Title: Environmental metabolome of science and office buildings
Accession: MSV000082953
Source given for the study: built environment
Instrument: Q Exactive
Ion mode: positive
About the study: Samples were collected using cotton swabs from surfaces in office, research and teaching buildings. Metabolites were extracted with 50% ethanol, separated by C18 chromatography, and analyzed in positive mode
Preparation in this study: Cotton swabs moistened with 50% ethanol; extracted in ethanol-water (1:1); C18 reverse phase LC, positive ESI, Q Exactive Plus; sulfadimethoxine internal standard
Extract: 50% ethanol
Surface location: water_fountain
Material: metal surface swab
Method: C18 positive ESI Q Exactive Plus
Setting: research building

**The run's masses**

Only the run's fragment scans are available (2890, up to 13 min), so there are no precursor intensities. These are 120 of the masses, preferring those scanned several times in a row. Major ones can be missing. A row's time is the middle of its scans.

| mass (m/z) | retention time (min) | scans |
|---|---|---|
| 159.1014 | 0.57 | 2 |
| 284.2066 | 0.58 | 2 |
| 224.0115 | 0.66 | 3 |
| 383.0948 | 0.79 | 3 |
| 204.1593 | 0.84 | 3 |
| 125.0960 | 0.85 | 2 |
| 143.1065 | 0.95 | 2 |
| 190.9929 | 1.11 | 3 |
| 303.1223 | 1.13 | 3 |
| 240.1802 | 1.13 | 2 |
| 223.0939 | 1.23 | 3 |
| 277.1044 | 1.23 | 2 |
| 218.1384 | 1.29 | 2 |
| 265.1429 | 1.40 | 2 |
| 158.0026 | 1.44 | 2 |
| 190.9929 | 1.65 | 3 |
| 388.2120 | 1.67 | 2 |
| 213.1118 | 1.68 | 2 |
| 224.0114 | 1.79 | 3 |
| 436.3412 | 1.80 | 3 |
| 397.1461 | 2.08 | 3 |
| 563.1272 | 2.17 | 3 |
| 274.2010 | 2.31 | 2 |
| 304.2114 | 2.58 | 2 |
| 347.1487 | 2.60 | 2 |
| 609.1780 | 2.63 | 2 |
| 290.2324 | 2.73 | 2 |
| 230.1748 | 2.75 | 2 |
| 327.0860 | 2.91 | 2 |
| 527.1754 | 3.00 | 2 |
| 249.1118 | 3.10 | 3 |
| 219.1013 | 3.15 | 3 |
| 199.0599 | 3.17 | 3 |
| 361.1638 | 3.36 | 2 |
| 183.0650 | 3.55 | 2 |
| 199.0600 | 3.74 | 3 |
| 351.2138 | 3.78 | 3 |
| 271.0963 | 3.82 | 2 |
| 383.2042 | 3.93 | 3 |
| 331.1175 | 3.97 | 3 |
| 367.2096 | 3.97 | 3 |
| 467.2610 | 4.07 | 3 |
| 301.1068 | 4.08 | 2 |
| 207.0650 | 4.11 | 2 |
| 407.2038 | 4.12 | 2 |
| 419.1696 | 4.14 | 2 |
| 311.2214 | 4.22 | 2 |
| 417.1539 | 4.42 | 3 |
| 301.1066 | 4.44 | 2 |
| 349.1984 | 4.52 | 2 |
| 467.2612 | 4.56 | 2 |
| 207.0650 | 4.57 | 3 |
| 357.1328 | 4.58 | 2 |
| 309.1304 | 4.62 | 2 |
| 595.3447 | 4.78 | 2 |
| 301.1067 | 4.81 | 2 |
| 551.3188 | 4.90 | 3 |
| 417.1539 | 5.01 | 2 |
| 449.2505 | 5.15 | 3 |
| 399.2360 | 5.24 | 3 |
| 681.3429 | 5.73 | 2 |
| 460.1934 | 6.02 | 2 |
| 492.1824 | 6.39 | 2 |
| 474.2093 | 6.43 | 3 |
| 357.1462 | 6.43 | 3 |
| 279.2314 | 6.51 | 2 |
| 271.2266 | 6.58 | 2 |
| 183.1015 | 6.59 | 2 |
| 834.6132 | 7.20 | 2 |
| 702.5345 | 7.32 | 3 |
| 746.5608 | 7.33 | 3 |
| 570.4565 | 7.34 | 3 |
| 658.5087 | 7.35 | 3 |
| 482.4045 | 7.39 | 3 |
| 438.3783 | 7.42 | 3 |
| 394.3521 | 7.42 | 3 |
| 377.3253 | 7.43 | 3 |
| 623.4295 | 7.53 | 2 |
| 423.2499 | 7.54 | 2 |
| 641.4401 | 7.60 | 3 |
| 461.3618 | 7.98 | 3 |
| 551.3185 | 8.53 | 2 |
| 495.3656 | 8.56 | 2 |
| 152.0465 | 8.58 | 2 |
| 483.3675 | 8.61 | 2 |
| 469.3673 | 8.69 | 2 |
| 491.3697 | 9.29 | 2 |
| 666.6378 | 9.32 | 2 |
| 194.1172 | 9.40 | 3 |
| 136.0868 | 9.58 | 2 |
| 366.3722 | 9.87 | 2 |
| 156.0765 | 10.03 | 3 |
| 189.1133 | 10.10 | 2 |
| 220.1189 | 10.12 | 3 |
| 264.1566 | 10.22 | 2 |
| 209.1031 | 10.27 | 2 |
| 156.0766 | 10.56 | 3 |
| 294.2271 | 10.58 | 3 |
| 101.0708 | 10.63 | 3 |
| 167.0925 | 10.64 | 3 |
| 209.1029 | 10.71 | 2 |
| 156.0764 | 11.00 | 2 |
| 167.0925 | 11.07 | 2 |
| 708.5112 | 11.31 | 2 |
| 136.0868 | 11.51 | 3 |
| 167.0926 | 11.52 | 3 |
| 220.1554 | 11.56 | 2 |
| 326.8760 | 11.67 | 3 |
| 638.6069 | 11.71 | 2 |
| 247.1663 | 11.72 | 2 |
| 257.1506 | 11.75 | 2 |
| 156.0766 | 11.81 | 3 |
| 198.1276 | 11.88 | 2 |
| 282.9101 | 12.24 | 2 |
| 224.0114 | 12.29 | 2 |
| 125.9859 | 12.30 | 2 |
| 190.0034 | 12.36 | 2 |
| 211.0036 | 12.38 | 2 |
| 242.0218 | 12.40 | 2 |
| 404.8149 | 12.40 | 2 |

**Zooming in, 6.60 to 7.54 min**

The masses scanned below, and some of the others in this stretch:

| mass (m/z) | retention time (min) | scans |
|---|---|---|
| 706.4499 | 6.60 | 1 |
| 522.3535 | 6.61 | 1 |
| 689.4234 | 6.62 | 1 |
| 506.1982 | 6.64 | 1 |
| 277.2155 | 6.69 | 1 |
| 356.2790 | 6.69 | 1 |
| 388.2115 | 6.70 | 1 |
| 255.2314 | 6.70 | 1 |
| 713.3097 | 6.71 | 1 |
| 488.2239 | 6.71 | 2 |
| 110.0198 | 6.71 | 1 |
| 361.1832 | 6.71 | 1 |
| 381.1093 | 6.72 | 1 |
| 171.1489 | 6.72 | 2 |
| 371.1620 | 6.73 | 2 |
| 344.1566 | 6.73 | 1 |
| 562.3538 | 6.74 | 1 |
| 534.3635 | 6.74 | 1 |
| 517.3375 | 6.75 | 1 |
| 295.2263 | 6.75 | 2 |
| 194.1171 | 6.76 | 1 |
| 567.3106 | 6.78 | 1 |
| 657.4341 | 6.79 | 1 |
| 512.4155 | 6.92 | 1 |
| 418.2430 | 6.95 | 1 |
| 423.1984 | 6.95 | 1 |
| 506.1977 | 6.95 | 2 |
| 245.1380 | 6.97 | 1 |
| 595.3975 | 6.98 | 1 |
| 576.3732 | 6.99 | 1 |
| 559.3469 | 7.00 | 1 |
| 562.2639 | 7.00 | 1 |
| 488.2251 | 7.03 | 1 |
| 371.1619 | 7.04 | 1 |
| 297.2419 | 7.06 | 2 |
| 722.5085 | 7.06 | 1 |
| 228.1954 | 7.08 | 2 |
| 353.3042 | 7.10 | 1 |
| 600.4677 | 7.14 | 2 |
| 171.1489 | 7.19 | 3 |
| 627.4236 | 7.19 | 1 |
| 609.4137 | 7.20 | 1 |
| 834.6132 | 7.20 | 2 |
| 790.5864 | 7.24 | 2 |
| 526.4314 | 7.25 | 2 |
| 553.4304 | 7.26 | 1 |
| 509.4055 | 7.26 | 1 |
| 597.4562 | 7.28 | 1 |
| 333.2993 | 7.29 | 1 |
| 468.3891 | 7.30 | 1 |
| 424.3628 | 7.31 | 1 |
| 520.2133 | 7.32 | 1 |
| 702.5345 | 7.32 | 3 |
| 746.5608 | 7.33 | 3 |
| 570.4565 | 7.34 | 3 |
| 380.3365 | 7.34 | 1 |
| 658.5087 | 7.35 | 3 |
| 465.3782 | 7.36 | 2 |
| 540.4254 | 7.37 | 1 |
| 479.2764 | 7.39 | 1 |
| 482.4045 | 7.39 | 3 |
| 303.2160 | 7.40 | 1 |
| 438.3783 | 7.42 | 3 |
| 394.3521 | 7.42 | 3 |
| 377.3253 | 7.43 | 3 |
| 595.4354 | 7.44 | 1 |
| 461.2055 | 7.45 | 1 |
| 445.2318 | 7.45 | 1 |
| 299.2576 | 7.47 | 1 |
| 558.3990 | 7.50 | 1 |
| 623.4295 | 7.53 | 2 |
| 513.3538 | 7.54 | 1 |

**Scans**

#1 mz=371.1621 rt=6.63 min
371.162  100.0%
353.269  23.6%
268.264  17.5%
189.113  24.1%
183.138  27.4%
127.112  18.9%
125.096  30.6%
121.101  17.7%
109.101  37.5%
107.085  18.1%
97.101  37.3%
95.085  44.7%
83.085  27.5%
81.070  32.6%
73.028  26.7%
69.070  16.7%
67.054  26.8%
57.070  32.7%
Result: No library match. Formula: undetermined. Fragments with one fitting formula: 127.112 C8H15O+, 125.096 C8H13O+, 121.101 C9H13+, 109.101 C8H13+, 107.085 C8H11+, 97.101 C7H13+, 95.085 C7H11+, 83.085 C6H11+, 81.070 C6H9+, 73.028 C3H5O2+, 69.070 C5H9+, 67.054 C5H7+, 57.070 C4H9+.

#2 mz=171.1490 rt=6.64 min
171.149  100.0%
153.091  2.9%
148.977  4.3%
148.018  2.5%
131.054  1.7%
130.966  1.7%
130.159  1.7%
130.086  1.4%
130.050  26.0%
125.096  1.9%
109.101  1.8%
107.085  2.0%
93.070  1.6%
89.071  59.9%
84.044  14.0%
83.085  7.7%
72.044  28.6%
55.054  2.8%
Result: C9H19N2O+; most likely C9H18N2O as [M+H]+. No structure assigned.
Structure candidates for C9H18N2O [M+H]+, most likely first:
- 3-Cyclohexyl-1,1-dimethylurea, CN(C)C(=O)NC1CCCCC1: 14%
- none of these: 86%
Annotated peaks:
- 55.054 C4H7+
- 72.044 C3H6NO+
- 83.085 C6H11+
- 84.044 C4H6NO+
- 89.071 C3H9N2O+
- 171.149 precursor

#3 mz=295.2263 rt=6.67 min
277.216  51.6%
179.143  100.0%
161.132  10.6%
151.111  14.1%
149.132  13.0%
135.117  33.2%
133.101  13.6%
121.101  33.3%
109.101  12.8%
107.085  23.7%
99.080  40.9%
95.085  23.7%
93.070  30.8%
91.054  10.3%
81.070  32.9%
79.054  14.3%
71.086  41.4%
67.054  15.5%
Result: [M+H]+ of FA 18:3;O, C18H30O3; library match, given at the level the spectrum supports.
Annotated peaks:
- 67.054 C5H7+
- 71.086 C5H11+
- 79.054 C6H7+
- 81.070 C6H9+
- 91.054 C7H7+
- 93.070 C7H9+
- 95.085 C7H11+
- 99.080 C6H11O+
- 107.085 C8H11+
- 109.101 C8H13+
- 121.101 C9H13+
- 133.101 C10H13+
- 135.117 C10H15+
- 149.132 C11H17+
- 151.111 C10H15O+
- 161.132 C12H17+
- 179.143 C12H19O+
- 277.216 C18H29O2+

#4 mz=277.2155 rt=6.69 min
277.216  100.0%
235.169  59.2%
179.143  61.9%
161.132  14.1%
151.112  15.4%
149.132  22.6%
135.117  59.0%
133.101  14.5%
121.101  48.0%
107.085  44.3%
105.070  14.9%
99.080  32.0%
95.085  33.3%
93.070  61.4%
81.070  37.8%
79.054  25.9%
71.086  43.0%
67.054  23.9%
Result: Comes out with scan 3, and the two masses fit one molecule, C18H30O3, as [M+H]+ there and [M+H-H2O]+ here. That would make the ion C18H29O2+.
Annotated peaks:
- 67.054 C5H7+
- 71.086 C5H11+
- 79.054 C6H7+
- 81.070 C6H9+
- 93.070 C7H9+
- 95.085 C7H11+
- 99.080 C6H11O+
- 105.070 C8H9+
- 107.085 C8H11+
- 121.101 C9H13+
- 133.101 C10H13+
- 135.117 C10H15+
- 149.132 C11H17+
- 151.112 C10H15O+
- 161.132 C12H17+
- 179.143 C12H19O+
- 235.169 C15H23O2+
- 277.216 precursor

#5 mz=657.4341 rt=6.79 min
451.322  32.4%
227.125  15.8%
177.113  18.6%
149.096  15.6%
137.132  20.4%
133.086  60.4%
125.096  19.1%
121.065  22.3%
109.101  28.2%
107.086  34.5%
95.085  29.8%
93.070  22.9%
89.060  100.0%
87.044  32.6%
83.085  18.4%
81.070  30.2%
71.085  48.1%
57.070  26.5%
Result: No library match. Formula: undetermined. Fragments with one fitting formula: 149.096 C10H13O+, 137.132 C10H17+, 133.086 C6H13O3+, 125.096 C8H13O+, 121.065 C8H9O+, 109.101 C8H13+, 107.086 C8H11+, 95.085 C7H11+, 93.070 C7H9+, 89.060 C4H9O2+, 87.044 C4H7O2+, 83.085 C6H11+, 81.070 C6H9+, 71.085 C5H11+, 57.070 C4H9+.

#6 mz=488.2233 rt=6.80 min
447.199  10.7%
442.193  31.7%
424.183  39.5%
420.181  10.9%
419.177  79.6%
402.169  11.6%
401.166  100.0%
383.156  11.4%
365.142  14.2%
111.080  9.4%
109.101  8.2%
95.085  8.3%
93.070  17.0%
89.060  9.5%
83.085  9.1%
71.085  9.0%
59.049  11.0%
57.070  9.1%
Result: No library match. Ranked ion formulas (unconfirmed): C21H34N3O10+ 0.31. Fragments with one fitting formula: 111.080 C7H11O+, 109.101 C8H13+, 95.085 C7H11+, 93.070 C7H9+, 89.060 C4H9O2+, 83.085 C6H11+, 71.085 C5H11+, 59.049 C3H7O+, 57.070 C4H9+.

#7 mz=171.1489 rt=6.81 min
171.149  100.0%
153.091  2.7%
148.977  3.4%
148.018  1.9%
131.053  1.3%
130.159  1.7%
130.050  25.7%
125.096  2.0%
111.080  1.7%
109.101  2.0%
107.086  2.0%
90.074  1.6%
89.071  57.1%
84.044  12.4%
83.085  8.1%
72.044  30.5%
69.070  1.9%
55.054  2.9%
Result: C9H19N2O+; most likely C9H18N2O as [M+H]+. No structure assigned.
Structure candidates for C9H18N2O [M+H]+, most likely first:
- 3-Cyclohexyl-1,1-dimethylurea, CN(C)C(=O)NC1CCCCC1: 14%
- none of these: 86%
Annotated peaks:
- 55.054 C4H7+
- 72.044 C3H6NO+
- 83.085 C6H11+
- 84.044 C4H6NO+
- 89.071 C3H9N2O+
- 171.149 precursor

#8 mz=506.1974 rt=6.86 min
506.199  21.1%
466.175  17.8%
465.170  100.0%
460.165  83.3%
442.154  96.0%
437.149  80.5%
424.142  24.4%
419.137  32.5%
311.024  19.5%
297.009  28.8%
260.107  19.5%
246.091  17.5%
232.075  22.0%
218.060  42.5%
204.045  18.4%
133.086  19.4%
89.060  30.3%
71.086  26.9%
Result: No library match. Formula: undetermined. Fragments with one fitting formula: 133.086 C6H13O3+, 89.060 C4H9O2+, 71.086 C5H11+.

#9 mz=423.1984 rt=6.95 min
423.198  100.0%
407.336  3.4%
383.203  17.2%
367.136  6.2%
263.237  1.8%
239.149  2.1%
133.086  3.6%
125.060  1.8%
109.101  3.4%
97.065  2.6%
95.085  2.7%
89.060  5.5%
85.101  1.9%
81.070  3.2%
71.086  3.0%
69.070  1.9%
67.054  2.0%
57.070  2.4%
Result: C20H32NaO8+; most likely C20H32O8 as [M+Na]+. No structure assigned. This ion alone may not settle the call.
Annotated peaks:
- 57.070 C4H9+
- 67.054 C5H7+
- 69.070 C5H9+
- 71.086 C5H11+
- 81.070 C6H9+
- 85.101 C6H13+
- 89.060 C4H9O2+
- 95.085 C7H11+
- 97.065 C6H9O+
- 109.101 C8H13+
- 125.060 C7H9O2+
- 133.086 C6H13O3+
- 239.149 C10H23O6+
- 367.136 C16H24NaO8+
- 423.198 precursor

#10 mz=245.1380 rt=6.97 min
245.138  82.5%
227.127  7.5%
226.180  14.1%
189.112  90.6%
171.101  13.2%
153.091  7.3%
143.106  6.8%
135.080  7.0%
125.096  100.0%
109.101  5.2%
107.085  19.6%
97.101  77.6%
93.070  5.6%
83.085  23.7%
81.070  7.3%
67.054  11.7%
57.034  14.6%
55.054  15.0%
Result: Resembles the [M+H]+ spectrum of Diethyl 2-methyl-3-oxosuccinate (CCOC(=O)C(=O)C(C)C(=O)OCC, m/z 203.0914); the precursor differs by +C3H6. Likely C12H20O5, observed as [M+H]+. The formula is firmer than the structure.
Annotated peaks:
- 55.054 C4H7+
- 57.034 C3H5O+
- 67.054 C5H7+
- 81.070 C6H9+
- 83.085 C6H11+
- 93.070 C7H9+
- 97.101 C7H13+
- 107.085 C8H11+
- 109.101 C8H13+
- 125.096 C8H13O+
- 135.080 C9H11O+
- 153.091 C9H13O2+
- 171.101 C9H15O3+
- 189.112 C9H17O4+
- 245.138 precursor

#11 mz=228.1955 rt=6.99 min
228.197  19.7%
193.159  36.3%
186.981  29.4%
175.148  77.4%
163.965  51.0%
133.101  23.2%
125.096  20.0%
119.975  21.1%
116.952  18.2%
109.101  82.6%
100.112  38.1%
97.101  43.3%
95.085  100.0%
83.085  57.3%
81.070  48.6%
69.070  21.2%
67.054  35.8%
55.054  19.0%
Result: Ion formula C13H26NO2+; adduct and structure open.
Annotated peaks:
- 55.054 C4H7+
- 67.054 C5H7+
- 69.070 C5H9+
- 81.070 C6H9+
- 83.085 C6H11+
- 95.085 C7H11+
- 97.101 C7H13+
- 100.112 C6H14N+
- 109.101 C8H13+
- 125.096 C8H13O+
- 133.101 C10H13+
- 175.148 C13H19+
- 193.159 C13H21O+
- 228.197 precursor

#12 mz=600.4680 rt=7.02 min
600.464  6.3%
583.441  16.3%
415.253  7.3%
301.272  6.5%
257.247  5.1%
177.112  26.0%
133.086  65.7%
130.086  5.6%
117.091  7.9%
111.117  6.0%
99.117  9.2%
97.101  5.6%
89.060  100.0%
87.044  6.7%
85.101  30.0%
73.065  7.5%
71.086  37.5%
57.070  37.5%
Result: Ion formula C30H66NO10+; adduct and structure open. Likely class: Organooxygen compounds.
Annotated peaks:
- 57.070 C4H9+
- 71.086 C5H11+
- 73.065 C4H9O+
- 85.101 C6H13+
- 87.044 C4H7O2+
- 89.060 C4H9O2+
- 97.101 C7H13+
- 99.117 C7H15+
- 111.117 C8H15+
- 117.091 C6H13O2+
- 133.086 C6H13O3+
- 177.112 C8H17O4+
- 257.247 C16H33O2+
- 415.253 C18H39O10+
- 583.441 C30H63O10+
- 600.464 precursor

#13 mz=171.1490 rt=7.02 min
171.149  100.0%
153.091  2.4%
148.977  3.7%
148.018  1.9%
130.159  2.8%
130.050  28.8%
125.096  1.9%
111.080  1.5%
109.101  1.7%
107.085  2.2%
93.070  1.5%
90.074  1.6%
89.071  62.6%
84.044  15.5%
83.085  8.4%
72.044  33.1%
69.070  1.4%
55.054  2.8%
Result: C9H19N2O+; most likely C9H18N2O as [M+H]+. No structure assigned.
Structure candidates for C9H18N2O [M+H]+, most likely first:
- 3-Cyclohexyl-1,1-dimethylurea, CN(C)C(=O)NC1CCCCC1: 14%
- none of these: 86%
Annotated peaks:
- 55.054 C4H7+
- 72.044 C3H6NO+
- 83.085 C6H11+
- 84.044 C4H6NO+
- 89.071 C3H9N2O+
- 171.149 precursor

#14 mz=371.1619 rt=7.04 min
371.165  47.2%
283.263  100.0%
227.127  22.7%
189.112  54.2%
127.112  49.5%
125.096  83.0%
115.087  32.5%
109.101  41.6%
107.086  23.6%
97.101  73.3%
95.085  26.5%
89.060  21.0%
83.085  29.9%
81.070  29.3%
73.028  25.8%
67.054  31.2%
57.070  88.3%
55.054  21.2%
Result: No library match. Formula: undetermined. Fragments with one fitting formula: 127.112 C8H15O+, 125.096 C8H13O+, 115.087 C5H11N2O+, 109.101 C8H13+, 107.086 C8H11+, 97.101 C7H13+, 95.085 C7H11+, 89.060 C4H9O2+, 83.085 C6H11+, 81.070 C6H9+, 73.028 C3H5O2+, 67.054 C5H7+, 57.070 C4H9+, 55.054 C4H7+.

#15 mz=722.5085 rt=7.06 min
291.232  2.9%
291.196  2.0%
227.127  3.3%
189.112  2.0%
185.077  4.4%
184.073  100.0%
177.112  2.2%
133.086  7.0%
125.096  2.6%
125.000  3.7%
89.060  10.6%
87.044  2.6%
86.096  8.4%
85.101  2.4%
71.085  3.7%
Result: Level 4: C41H73NO7P+.
Annotated peaks:
- 86.096 C5H12N+
- 184.073 C5H15NO4P+

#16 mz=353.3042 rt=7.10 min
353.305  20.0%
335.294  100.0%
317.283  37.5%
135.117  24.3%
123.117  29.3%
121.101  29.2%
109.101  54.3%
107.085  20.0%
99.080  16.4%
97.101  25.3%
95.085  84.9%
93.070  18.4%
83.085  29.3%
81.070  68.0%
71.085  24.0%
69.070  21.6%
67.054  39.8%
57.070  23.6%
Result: Ion formula C22H41O3+; adduct and structure open.
Annotated peaks:
- 57.070 C4H9+
- 67.054 C5H7+
- 69.070 C5H9+
- 71.085 C5H11+
- 81.070 C6H9+
- 83.085 C6H11+
- 93.070 C7H9+
- 95.085 C7H11+
- 97.101 C7H13+
- 99.080 C6H11O+
- 107.085 C8H11+
- 109.101 C8H13+
- 121.101 C9H13+
- 123.117 C9H15+
- 135.117 C10H15+
- 317.283 C22H37O+
- 335.294 C22H39O2+
- 353.305 precursor

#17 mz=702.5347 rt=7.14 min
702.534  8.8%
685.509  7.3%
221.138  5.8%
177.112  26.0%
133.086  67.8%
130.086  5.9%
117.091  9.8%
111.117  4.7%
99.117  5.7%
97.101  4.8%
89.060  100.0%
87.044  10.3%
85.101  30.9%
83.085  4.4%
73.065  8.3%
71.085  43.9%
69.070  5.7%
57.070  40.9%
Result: C35H76NO12+; most likely C35H72O12 as [M+NH4]+. No structure assigned.
Annotated peaks:
- 57.070 C4H9+
- 69.070 C5H9+
- 71.085 C5H11+
- 73.065 C4H9O+
- 83.085 C6H11+
- 85.101 C6H13+
- 87.044 C4H7O2+
- 89.060 C4H9O2+
- 97.101 C7H13+
- 99.117 C7H15+
- 111.117 C8H15+
- 117.091 C6H13O2+
- 133.086 C6H13O3+
- 177.112 C8H17O4+
- 221.138 C10H21O5+
- 685.509 C35H73O12+
- 702.534 precursor

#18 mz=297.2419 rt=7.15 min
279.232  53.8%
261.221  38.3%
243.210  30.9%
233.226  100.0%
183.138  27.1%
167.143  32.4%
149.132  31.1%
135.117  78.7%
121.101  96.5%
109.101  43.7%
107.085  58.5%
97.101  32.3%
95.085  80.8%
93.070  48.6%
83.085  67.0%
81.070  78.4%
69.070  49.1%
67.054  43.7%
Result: Ion formula C18H33O3+; adduct and structure open.
Annotated peaks:
- 67.054 C5H7+
- 69.070 C5H9+
- 81.070 C6H9+
- 83.085 C6H11+
- 93.070 C7H9+
- 95.085 C7H11+
- 97.101 C7H13+
- 107.085 C8H11+
- 109.101 C8H13+
- 121.101 C9H13+
- 135.117 C10H15+
- 149.132 C11H17+
- 167.143 C11H19O+
- 183.138 C11H19O2+
- 233.226 C17H29+
- 243.210 C18H27+
- 261.221 C18H29O+
- 279.232 C18H31O2+

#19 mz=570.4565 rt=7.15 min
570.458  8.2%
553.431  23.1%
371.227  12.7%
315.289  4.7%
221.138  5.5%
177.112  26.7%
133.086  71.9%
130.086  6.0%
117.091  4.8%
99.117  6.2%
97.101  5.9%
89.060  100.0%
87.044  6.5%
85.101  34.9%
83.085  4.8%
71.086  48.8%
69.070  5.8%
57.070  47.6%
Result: Ion formula C29H64NO9+; adduct and structure open.
Annotated peaks:
- 57.070 C4H9+
- 69.070 C5H9+
- 71.086 C5H11+
- 83.085 C6H11+
- 85.101 C6H13+
- 87.044 C4H7O2+
- 89.060 C4H9O2+
- 97.101 C7H13+
- 99.117 C7H15+
- 117.091 C6H13O2+
- 133.086 C6H13O3+
- 177.112 C8H17O4+
- 221.138 C10H21O5+
- 371.227 C16H35O9+
- 553.431 C29H61O9+
- 570.458 precursor

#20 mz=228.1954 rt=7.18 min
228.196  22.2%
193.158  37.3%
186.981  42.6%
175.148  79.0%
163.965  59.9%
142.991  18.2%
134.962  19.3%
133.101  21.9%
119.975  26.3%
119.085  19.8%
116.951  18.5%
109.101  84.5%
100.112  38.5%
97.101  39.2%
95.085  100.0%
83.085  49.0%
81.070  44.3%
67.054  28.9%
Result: Ion formula C13H26NO2+; adduct and structure open.
Annotated peaks:
- 67.054 C5H7+
- 81.070 C6H9+
- 83.085 C6H11+
- 95.085 C7H11+
- 97.101 C7H13+
- 100.112 C6H14N+
- 109.101 C8H13+
- 119.085 C9H11+
- 133.101 C10H13+
- 175.148 C13H19+
- 193.158 C13H21O+
- 228.196 precursor

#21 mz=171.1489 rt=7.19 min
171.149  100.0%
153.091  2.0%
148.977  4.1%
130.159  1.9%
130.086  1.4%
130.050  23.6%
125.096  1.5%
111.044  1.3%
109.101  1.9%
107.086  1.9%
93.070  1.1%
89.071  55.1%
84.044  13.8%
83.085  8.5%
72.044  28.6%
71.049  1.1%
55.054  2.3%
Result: C9H19N2O+; most likely C9H18N2O as [M+H]+. No structure assigned.
Structure candidates for C9H18N2O [M+H]+, most likely first:
- 3-Cyclohexyl-1,1-dimethylurea, CN(C)C(=O)NC1CCCCC1: 14%
- none of these: 86%
Annotated peaks:
- 55.054 C4H7+
- 72.044 C3H6NO+
- 83.085 C6H11+
- 84.044 C4H6NO+
- 89.071 C3H9N2O+
- 171.149 precursor

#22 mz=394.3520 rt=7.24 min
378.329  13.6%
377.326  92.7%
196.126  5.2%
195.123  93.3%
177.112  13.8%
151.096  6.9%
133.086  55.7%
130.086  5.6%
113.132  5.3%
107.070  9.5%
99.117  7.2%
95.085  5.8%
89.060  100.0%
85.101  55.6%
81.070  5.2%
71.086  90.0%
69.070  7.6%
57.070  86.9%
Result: C21H48NO5+; most likely C21H44O5 as [M+NH4]+. No structure assigned. Likely class: Organooxygen compounds.
Annotated peaks:
- 57.070 C4H9+
- 69.070 C5H9+
- 71.086 C5H11+
- 81.070 C6H9+
- 85.101 C6H13+
- 95.085 C7H11+
- 99.117 C7H15+
- 107.070 C4H11O3+
- 113.132 C8H17+
- 151.096 C6H15O4+
- 195.123 C8H19O5+
- 377.326 C21H45O5+

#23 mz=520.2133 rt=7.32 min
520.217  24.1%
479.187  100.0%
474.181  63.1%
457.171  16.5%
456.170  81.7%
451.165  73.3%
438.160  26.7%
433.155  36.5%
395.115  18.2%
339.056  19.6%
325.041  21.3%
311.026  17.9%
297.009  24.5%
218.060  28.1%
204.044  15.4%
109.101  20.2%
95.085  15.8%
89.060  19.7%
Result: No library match. Formula: undetermined. Fragments with one fitting formula: 109.101 C8H13+, 95.085 C7H11+, 89.060 C4H9O2+.

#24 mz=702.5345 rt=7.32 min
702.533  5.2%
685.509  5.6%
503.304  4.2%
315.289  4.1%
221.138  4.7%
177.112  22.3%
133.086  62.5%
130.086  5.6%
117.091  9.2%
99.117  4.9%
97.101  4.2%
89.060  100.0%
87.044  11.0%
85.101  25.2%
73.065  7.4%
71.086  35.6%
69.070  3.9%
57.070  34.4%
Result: C35H76NO12+; most likely C35H72O12 as [M+NH4]+. No structure assigned. Likely class: Organooxygen compounds.
Annotated peaks:
- 57.070 C4H9+
- 71.086 C5H11+
- 73.065 C4H9O+
- 85.101 C6H13+
- 87.044 C4H7O2+
- 89.060 C4H9O2+
- 97.101 C7H13+
- 99.117 C7H15+
- 117.091 C6H13O2+
- 133.086 C6H13O3+
- 177.112 C8H17O4+
- 221.138 C10H21O5+
- 315.289 C19H39O3+
- 503.304 C22H47O12+
- 685.509 C35H73O12+
- 702.533 precursor

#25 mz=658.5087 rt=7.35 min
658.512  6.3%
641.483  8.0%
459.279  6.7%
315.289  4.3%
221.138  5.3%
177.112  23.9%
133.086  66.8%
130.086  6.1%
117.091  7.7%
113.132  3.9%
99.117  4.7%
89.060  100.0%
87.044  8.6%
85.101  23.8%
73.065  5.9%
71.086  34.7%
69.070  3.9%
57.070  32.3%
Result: Ion formula C33H72NO11+; adduct and structure open.
Annotated peaks:
- 57.070 C4H9+
- 71.086 C5H11+
- 73.065 C4H9O+
- 85.101 C6H13+
- 87.044 C4H7O2+
- 89.060 C4H9O2+
- 99.117 C7H15+
- 117.091 C6H13O2+
- 133.086 C6H13O3+
- 177.112 C8H17O4+
- 221.138 C10H21O5+
- 315.289 C19H39O3+
- 459.279 C20H43O11+
- 641.483 C33H69O11+
- 658.512 precursor

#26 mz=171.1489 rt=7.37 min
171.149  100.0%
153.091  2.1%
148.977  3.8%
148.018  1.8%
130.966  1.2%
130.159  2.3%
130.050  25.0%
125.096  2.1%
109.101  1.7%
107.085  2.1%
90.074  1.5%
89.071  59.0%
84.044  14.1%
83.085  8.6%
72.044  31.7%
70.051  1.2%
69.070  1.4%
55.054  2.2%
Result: C9H19N2O+; most likely C9H18N2O as [M+H]+. No structure assigned.
Structure candidates for C9H18N2O [M+H]+, most likely first:
- 3-Cyclohexyl-1,1-dimethylurea, CN(C)C(=O)NC1CCCCC1: 14%
- none of these: 86%
Annotated peaks:
- 72.044 C3H6NO+
- 83.085 C6H11+
- 84.044 C4H6NO+
- 89.071 C3H9N2O+
- 171.149 precursor

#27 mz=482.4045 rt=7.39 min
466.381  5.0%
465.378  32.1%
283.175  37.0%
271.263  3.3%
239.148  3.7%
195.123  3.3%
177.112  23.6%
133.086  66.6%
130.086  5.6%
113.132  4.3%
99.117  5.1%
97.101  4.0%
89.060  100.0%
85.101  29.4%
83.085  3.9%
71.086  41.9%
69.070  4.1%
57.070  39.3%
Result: C25H56NO7+; most likely C25H52O7 as [M+NH4]+. No structure assigned.
Annotated peaks:
- 57.070 C4H9+
- 69.070 C5H9+
- 71.086 C5H11+
- 85.101 C6H13+
- 99.117 C7H15+
- 113.132 C8H17+
- 283.175 C12H27O7+
- 465.378 C25H53O7+

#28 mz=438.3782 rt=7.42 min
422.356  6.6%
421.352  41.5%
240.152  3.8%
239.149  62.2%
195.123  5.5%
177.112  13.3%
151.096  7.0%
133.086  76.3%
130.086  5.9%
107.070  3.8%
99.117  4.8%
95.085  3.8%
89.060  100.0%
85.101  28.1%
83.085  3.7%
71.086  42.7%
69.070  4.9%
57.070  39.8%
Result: C23H52NO6+; most likely C23H48O6 as [M+NH4]+. No structure assigned.
Annotated peaks:
- 57.070 C4H9+
- 69.070 C5H9+
- 71.086 C5H11+
- 85.101 C6H13+
- 99.117 C7H15+
- 151.096 C6H15O4+
- 195.123 C8H19O5+
- 239.149 C10H23O6+
- 421.352 C23H49O6+

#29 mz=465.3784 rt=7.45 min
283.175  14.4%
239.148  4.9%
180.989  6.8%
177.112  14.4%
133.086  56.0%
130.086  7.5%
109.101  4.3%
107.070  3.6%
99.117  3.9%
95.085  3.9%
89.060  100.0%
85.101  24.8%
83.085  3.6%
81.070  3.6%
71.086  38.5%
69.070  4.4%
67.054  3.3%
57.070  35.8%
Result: Comes out with scan 27, and the two masses fit one molecule, C25H52O7, as [M+NH4]+ there and [M+H]+ here. The ion is then C25H53O7+.
Annotated peaks:
- 57.070 C4H9+
- 69.070 C5H9+
- 71.086 C5H11+
- 85.101 C6H13+
- 109.101 C8H13+
- 239.148 C10H23O6+
- 283.175 C12H27O7+

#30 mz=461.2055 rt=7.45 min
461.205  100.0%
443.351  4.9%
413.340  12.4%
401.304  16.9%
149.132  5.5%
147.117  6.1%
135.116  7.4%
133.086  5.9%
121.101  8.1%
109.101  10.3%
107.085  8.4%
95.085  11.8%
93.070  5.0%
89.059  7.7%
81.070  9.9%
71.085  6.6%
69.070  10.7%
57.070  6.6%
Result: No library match. Formula: undetermined. Fragments with one fitting formula: 149.132 C11H17+, 147.117 C11H15+, 135.116 C10H15+, 133.086 C6H13O3+, 121.101 C9H13+, 109.101 C8H13+, 107.085 C8H11+, 95.085 C7H11+, 93.070 C7H9+, 89.059 C4H9O2+, 81.070 C6H9+, 71.085 C5H11+, 69.070 C5H9+, 57.070 C4H9+.

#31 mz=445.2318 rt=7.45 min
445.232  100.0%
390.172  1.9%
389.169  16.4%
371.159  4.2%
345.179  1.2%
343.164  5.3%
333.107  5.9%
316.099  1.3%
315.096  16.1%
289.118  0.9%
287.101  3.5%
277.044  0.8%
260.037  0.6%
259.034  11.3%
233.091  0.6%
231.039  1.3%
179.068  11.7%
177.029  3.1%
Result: [M+Na]+ of C20H39O7P; best candidate, uncertain: dibutyl 2-dibutoxyphosphorylbutanedioate, CCCCOC(=O)CC(C(=O)OCCCC)P(=O)(OCCCC)OCCCC.
Structure candidates for C20H39O7P [M+Na]+, most likely first:
- dibutyl 2-dibutoxyphosphorylbutanedioate, CCCCOC(=O)CC(C(=O)OCCCC)P(=O)(OCCCC)OCCCC: 54%
- CC(C)COC(=O)CC(C(=O)OCC(C)C)P(=O)(OCC(C)C)OCC(C)C (in silico): 6%
- none of these: 40%
Annotated peaks:
- 177.029 C4H11NaO4P+
- 179.068 C8H12NaO3+
- 231.039 C7H13NaO5P+
- 259.034 C8H13NaO6P+
- 277.044 C8H15NaO7P+
- 287.101 C11H21NaO5P+
- 289.118 C11H23NaO5P+
- 315.096 C12H21NaO6P+
- 333.107 C12H23NaO7P+
- 343.164 C15H29NaO5P+
- 345.179 C15H31NaO5P+
- 371.159 C16H29NaO6P+
- 389.169 C16H31NaO7P+
- 445.232 precursor

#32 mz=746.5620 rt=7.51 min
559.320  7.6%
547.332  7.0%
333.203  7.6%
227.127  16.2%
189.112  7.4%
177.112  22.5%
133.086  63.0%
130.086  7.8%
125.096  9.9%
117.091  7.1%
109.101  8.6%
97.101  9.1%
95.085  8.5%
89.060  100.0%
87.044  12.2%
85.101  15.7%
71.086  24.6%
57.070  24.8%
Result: C37H80NO13+; most likely C37H76O13 as [M+NH4]+. No structure assigned.
Annotated peaks:
- 57.070 C4H9+
- 71.086 C5H11+
- 85.101 C6H13+
- 87.044 C4H7O2+
- 89.060 C4H9O2+
- 95.085 C7H11+
- 97.101 C7H13+
- 109.101 C8H13+
- 117.091 C6H13O2+
- 125.096 C8H13O+
- 133.086 C6H13O3+
- 177.112 C8H17O4+
- 189.112 C9H17O4+
- 227.127 C12H19O4+
- 547.332 C24H51O13+

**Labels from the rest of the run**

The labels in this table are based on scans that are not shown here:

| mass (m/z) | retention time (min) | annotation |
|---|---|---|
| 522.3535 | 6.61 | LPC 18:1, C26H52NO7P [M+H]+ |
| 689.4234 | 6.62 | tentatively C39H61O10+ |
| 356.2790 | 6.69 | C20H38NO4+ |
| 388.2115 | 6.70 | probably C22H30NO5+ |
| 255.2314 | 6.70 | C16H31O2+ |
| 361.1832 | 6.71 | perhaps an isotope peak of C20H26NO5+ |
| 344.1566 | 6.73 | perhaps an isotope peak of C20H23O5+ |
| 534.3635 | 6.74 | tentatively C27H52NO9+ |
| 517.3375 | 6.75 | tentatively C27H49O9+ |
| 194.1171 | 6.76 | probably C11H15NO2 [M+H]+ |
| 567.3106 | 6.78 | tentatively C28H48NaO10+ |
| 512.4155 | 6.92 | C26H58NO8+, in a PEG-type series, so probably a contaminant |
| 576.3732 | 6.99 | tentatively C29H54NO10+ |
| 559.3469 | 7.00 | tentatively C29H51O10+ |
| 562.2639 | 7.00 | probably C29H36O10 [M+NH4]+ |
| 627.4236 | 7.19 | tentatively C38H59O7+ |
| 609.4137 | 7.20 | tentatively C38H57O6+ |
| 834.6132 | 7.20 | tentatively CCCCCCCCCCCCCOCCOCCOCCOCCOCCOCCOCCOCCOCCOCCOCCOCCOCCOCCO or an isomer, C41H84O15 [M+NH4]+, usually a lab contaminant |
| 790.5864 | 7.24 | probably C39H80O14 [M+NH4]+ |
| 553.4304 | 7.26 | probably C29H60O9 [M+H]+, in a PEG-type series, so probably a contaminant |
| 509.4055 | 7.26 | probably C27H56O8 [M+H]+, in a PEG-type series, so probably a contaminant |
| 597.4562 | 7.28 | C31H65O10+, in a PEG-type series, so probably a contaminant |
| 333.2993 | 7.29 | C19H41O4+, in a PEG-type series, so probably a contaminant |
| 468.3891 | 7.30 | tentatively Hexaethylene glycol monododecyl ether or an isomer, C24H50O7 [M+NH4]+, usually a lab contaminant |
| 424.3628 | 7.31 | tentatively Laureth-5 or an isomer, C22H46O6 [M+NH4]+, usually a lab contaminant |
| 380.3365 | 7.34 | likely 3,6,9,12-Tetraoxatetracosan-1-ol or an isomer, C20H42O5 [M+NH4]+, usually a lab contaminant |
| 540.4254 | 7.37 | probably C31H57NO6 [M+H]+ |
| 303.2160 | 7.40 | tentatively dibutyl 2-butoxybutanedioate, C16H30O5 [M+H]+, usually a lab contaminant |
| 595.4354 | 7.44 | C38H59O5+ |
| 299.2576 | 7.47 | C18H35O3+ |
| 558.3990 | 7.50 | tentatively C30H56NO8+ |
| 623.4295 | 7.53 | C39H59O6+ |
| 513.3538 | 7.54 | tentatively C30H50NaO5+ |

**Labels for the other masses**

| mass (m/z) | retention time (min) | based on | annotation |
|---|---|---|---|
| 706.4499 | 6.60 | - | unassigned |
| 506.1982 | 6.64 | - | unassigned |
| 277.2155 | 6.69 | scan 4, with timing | probably [M+H-H2O]+ of the molecule that gives 295.2263 (putatively FA 18:3;O) |
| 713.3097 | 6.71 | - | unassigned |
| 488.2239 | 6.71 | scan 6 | unassigned |
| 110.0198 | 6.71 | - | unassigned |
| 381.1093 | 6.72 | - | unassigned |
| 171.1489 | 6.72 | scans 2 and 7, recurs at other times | probably C9H18N2O [M+H]+ (perhaps background, or a peak's tail) |
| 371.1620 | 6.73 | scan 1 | unassigned |
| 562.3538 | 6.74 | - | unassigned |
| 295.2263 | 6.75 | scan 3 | putatively FA 18:3;O, C18H30O3 [M+H]+ |
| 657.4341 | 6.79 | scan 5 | unassigned |
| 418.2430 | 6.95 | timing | probably [M+NH4]+ of the molecule that gives 423.1984 (C20H32O8) |
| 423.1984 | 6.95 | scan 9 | probably C20H32O8 [M+Na]+ |
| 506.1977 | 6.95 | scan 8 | unassigned |
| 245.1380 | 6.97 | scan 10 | probably C12H20O5 [M+H]+ |
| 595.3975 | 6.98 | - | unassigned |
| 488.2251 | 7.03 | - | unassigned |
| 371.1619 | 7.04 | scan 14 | unassigned |
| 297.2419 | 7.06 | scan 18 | C18H33O3+ |
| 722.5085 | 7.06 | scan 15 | C41H73NO7P+ |
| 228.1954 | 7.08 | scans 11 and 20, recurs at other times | C13H26NO2+ (perhaps background, or a peak's tail) |
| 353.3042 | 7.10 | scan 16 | C22H41O3+ |
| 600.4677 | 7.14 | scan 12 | C30H66NO10+, in a PEG-type series, so probably a contaminant |
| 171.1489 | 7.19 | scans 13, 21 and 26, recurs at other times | probably C9H18N2O [M+H]+ (perhaps background, or a peak's tail) |
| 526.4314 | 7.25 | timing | probably [M+NH4]+ of the molecule that gives 509.4055 (C27H56O8), in a PEG-type series, so probably a contaminant |
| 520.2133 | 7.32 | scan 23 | unassigned |
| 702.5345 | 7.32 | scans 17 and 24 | probably C35H72O12 [M+NH4]+ |
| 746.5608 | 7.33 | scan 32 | probably C37H76O13 [M+NH4]+ |
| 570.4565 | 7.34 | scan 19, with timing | probably [M+NH4]+ of the molecule that gives 553.4304 (C29H60O9), in a PEG-type series, so probably a contaminant |
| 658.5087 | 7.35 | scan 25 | C33H72NO11+ |
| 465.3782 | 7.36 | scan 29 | probably C25H52O7 [M+H]+, in a PEG-type series, so probably a contaminant |
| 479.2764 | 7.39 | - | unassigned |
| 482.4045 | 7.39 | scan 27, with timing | probably [M+NH4]+ of the molecule that gives 465.3782 (C25H52O7), in a PEG-type series, so probably a contaminant |
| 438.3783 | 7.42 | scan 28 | probably C23H48O6 [M+NH4]+, in a PEG-type series, so probably a contaminant |
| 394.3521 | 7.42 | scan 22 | probably C21H44O5 [M+NH4]+, in a PEG-type series, so probably a contaminant |
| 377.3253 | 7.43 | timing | probably [M+H]+ of the molecule that gives 394.3521 (C21H44O5), in a PEG-type series, so probably a contaminant |
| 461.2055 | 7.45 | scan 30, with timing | probably [M+K]+ of the molecule that gives 445.2318 (tentatively dibutyl 2-dibutoxyphosphorylbutanedioate), usually a lab contaminant |
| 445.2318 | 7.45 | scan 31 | tentatively dibutyl 2-dibutoxyphosphorylbutanedioate, C20H39O7P [M+Na]+, usually a lab contaminant |

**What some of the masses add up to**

- At 6.75 min, 2 masses probably come from one molecule, putatively FA 18:3;O (C18H30O3): 295.2263 [M+H]+ and 277.2155 [M+H-H2O]+.
- At 6.95 min, 2 masses probably come from one molecule, C20H32O8: 423.1984 [M+Na]+ and 418.2430 [M+NH4]+.
- At 7.26 min, 2 masses probably come from one molecule, C29H60O9, in a PEG-type series, so probably a contaminant: 553.4304 [M+H]+ and 570.4565 [M+NH4]+.
- At 7.26 min, 2 masses probably come from one molecule, C27H56O8, in a PEG-type series, so probably a contaminant: 509.4055 [M+H]+ and 526.4314 [M+NH4]+.
- At 7.36 min, 2 masses probably come from one molecule, C25H52O7, in a PEG-type series, so probably a contaminant: 465.3782 [M+H]+ and 482.4045 [M+NH4]+.
- At 7.42 min, 2 masses probably come from one molecule, C21H44O5, in a PEG-type series, so probably a contaminant: 394.3521 [M+NH4]+ and 377.3253 [M+H]+.
- At 7.45 min, 2 masses probably come from one molecule, tentatively dibutyl 2-dibutoxyphosphorylbutanedioate (C20H39O7P), usually a lab contaminant: 445.2318 [M+Na]+ and 461.2055 [M+K]+.